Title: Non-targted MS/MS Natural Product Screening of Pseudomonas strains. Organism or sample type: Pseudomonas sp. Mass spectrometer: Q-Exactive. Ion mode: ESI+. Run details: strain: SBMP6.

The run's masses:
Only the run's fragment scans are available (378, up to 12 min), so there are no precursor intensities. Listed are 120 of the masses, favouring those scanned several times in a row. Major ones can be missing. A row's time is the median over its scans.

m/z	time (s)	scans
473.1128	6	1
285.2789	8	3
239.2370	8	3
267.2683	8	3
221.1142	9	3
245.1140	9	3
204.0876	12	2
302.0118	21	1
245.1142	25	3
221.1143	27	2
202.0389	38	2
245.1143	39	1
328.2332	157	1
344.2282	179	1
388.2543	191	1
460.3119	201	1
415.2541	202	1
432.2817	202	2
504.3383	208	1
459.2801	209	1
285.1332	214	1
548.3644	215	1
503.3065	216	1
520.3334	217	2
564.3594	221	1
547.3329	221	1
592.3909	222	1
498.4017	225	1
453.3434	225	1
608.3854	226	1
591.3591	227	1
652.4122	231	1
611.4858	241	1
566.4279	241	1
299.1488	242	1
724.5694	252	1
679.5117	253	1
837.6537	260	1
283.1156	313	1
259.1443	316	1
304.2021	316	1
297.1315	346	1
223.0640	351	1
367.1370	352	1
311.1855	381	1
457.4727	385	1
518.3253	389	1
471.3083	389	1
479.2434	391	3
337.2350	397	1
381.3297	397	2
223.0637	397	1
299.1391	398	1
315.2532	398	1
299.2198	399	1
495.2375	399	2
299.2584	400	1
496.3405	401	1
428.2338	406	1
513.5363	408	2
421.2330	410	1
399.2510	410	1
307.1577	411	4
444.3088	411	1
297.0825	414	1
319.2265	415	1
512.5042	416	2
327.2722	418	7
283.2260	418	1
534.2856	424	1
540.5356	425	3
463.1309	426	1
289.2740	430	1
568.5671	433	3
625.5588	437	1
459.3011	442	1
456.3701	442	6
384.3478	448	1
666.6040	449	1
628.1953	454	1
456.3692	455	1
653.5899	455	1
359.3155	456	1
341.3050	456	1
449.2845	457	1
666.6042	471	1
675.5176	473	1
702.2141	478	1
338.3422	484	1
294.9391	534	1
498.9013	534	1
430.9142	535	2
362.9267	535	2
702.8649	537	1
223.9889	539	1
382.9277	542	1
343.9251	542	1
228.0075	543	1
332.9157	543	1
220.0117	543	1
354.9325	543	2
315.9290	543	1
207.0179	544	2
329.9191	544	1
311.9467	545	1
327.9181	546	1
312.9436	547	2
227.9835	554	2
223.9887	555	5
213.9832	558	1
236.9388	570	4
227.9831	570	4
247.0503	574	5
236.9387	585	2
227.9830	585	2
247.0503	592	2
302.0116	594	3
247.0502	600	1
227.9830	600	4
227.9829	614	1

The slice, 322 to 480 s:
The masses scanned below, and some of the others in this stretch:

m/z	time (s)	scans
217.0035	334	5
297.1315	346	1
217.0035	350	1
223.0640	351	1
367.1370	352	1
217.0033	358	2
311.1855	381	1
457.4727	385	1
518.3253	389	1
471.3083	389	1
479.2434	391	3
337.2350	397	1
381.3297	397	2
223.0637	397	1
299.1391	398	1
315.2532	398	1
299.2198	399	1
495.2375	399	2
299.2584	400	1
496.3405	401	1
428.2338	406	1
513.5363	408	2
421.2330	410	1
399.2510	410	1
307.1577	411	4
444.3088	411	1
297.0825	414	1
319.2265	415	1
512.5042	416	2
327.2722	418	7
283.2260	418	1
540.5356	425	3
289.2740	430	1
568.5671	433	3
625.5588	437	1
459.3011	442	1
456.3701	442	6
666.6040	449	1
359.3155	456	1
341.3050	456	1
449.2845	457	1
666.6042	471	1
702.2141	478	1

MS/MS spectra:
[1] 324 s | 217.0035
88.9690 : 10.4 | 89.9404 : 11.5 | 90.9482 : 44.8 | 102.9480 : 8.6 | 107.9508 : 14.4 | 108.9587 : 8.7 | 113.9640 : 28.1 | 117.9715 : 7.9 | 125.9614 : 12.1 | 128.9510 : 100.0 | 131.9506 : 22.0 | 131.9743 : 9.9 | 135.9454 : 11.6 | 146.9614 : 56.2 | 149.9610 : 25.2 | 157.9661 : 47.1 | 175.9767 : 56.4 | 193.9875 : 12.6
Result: Reads as inorganic or metal-containing ion. Confidence 0.80.

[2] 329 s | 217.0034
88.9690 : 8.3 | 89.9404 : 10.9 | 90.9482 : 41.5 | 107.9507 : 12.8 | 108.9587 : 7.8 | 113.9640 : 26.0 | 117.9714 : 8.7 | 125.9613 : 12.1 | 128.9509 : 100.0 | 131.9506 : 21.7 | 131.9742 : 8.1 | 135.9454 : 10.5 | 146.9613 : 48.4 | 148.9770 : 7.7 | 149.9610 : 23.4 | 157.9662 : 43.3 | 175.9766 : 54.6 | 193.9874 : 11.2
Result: Reads as inorganic or metal-containing ion. Confidence 0.80.

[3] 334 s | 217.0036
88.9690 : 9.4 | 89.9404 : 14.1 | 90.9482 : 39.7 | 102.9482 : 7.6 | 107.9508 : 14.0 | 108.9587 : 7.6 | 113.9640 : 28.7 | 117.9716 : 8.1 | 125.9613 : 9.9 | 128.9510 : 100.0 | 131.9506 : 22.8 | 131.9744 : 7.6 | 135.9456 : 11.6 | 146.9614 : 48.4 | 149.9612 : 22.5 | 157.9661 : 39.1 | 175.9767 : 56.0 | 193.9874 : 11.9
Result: Reads as inorganic or metal-containing ion. Confidence 0.80.

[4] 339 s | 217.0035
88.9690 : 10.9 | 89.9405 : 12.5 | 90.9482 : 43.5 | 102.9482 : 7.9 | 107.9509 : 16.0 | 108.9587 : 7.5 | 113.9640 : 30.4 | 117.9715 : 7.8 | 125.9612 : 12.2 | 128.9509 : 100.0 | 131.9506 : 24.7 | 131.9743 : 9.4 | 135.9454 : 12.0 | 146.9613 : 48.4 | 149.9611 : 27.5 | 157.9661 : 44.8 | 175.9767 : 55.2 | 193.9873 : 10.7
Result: Reads as inorganic or metal-containing ion. Confidence 0.80.

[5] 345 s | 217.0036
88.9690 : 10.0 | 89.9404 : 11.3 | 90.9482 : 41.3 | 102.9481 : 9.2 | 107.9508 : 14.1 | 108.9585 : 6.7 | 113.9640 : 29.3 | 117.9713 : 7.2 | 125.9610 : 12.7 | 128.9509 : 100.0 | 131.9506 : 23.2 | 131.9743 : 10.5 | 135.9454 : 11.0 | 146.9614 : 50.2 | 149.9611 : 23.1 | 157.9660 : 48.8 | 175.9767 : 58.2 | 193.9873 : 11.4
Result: Reads as inorganic or metal-containing ion. Confidence 0.80.

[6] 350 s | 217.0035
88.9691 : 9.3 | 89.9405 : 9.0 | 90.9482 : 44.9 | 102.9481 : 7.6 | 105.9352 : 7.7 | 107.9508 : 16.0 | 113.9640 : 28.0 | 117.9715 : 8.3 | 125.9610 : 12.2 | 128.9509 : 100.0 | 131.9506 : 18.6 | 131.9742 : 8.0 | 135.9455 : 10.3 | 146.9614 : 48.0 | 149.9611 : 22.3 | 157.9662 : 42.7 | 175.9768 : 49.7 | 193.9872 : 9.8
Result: Reads as inorganic or metal-containing ion. Confidence 0.80.

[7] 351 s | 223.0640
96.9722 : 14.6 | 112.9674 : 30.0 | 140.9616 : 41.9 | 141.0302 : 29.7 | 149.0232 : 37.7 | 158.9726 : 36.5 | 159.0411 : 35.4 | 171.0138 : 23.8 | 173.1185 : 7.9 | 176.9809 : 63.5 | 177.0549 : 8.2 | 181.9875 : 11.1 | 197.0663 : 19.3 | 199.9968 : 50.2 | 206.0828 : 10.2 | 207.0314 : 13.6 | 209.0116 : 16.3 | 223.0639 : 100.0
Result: No confident formula. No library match.

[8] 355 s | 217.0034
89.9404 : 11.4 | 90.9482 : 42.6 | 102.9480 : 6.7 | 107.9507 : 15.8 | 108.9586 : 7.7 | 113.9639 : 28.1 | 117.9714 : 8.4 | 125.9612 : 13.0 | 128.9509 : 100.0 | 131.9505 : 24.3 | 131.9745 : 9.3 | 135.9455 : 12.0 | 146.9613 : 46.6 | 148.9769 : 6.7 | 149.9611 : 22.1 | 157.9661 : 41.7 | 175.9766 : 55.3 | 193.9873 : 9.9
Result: Reads as inorganic or metal-containing ion. Confidence 0.80.

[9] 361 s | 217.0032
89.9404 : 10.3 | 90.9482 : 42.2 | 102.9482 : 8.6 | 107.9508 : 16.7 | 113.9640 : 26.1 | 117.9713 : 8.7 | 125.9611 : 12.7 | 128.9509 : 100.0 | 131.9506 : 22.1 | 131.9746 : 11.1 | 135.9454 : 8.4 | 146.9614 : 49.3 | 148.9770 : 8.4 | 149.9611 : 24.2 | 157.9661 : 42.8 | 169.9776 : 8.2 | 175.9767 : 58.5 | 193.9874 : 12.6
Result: Reads as inorganic or metal-containing ion. Confidence 0.80.

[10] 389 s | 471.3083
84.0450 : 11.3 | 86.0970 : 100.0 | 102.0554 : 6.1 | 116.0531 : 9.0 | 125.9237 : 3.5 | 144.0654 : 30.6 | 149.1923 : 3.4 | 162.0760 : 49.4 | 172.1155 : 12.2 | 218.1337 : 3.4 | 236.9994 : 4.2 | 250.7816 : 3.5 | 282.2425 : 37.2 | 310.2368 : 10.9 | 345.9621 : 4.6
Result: No confident formula. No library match.

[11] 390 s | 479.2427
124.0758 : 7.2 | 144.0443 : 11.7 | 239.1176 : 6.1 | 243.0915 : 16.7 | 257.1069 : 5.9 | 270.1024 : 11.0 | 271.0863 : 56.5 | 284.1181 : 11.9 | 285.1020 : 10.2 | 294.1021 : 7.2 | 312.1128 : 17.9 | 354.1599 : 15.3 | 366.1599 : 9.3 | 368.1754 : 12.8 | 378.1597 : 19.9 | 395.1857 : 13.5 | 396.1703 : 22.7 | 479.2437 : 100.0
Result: Formula candidates: C21H39N2O8S+ 0.19. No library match.

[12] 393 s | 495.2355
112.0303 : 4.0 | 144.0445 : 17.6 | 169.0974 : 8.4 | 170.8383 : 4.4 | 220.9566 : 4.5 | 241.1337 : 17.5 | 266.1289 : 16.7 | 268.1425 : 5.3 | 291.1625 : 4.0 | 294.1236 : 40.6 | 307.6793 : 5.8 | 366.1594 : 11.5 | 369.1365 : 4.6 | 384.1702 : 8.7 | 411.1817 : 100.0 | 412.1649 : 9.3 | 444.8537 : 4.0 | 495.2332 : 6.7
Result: No confident formula. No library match.

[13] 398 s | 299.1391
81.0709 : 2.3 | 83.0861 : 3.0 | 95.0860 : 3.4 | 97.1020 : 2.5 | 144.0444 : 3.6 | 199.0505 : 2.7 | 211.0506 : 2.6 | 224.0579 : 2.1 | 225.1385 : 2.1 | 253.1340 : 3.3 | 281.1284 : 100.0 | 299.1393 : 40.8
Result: Likely formula C17H18N2O3 ([M+H]+, ion C17H19N2O3+).

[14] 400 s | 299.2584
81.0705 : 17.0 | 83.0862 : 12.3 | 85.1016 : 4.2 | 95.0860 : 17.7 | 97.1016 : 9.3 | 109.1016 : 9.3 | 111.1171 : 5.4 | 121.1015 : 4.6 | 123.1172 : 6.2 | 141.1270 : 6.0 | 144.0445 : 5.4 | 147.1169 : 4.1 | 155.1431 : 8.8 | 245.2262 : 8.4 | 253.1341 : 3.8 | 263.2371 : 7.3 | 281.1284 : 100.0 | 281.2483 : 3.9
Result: Likely formula C18H34O3 ([M+H]+, ion C18H35O3+).

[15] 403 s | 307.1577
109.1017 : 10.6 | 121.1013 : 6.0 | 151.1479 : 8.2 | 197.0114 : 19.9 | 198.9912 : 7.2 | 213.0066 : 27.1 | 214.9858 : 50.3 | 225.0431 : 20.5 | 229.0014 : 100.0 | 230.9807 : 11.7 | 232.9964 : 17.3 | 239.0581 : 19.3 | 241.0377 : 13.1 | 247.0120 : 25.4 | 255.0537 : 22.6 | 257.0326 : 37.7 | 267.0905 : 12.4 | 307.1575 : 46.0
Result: No confident formula. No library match.

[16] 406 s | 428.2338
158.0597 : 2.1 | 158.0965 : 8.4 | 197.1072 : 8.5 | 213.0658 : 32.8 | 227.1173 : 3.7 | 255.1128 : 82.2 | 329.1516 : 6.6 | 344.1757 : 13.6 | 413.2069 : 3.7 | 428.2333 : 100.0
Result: Best ion formula, uncertain: C27H30N3O2+.

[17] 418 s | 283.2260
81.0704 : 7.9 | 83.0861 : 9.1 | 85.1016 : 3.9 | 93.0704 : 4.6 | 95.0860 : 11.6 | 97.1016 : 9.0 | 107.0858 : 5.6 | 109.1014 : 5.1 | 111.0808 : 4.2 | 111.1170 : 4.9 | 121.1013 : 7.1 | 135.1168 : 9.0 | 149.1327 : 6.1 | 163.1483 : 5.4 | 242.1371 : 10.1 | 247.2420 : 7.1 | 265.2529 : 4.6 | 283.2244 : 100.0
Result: No confident formula. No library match.

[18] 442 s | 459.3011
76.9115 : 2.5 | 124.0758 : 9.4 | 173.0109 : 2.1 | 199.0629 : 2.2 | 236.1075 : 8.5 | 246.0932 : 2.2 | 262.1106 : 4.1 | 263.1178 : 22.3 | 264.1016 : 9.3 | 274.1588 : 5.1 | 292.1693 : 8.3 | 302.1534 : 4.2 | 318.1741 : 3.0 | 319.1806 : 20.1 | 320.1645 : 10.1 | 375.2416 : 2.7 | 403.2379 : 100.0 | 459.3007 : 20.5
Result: Best ion formula, uncertain: C30H39N2O2+. A better scan would help confirm this.

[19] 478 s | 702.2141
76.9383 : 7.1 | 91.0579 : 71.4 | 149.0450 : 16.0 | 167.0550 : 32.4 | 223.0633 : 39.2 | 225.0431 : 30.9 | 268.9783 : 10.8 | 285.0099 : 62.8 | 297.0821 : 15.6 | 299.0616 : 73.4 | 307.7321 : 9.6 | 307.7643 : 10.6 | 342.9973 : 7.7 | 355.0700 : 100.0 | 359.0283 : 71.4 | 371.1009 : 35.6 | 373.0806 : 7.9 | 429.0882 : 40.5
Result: Reads as siloxane background ion. Confidence 0.95.

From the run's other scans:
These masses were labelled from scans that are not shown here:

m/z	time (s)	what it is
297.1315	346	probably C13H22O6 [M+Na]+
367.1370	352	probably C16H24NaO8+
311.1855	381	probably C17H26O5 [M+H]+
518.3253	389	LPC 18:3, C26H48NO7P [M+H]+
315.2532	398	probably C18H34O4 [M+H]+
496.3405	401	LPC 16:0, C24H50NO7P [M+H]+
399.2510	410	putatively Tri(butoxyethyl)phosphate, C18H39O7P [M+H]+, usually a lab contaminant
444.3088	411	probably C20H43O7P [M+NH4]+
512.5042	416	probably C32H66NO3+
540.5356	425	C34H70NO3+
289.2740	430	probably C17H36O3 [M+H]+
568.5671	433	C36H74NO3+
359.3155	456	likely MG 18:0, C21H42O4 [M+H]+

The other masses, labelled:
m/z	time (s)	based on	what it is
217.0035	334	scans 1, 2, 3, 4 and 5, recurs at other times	probably an inorganic or metal-containing ion (perhaps background, or a peak's tail)
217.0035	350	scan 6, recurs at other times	probably an inorganic or metal-containing ion (perhaps background, or a peak's tail)
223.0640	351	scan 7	not assigned
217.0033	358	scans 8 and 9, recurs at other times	probably an inorganic or metal-containing ion (perhaps background, or a peak's tail)
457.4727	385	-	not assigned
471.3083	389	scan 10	not assigned
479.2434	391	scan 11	not assigned
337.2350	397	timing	probably [M+Na]+ of the molecule that gives 315.2532 (C18H34O4)
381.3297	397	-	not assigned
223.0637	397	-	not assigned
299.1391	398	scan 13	probably C17H18N2O3 [M+H]+
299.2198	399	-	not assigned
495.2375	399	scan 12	not assigned
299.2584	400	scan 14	probably C18H34O3 [M+H]+
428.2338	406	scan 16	tentatively C27H30N3O2+
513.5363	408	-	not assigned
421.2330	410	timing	probably [M+Na]+ of the molecule that gives 399.2510 (putatively Tri(butoxyethyl)phosphate), usually a lab contaminant
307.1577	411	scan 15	not assigned
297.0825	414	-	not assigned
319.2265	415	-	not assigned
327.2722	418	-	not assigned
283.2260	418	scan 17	not assigned
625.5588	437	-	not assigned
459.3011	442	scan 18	tentatively C30H39N2O2+
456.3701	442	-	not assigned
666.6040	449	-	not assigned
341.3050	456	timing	probably [M+H-H2O]+ of the molecule that gives 359.3155 (likely MG 18:0)
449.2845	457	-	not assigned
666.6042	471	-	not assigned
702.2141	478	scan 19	probably a siloxane background ion

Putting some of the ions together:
- At 398 s, 2 masses probably come from one molecule, C18H34O4: 315.2532 [M+H]+ and 337.2350 [M+Na]+.
- At 410 s, 2 masses probably come from one molecule, putatively Tri(butoxyethyl)phosphate (C18H39O7P), usually a lab contaminant: 399.2510 [M+H]+ and 421.2330 [M+Na]+.
- At 456 s, 2 masses probably come from one molecule, likely MG 18:0 (C21H42O4): 359.3155 [M+H]+ and 341.3050 [M+H-H2O]+.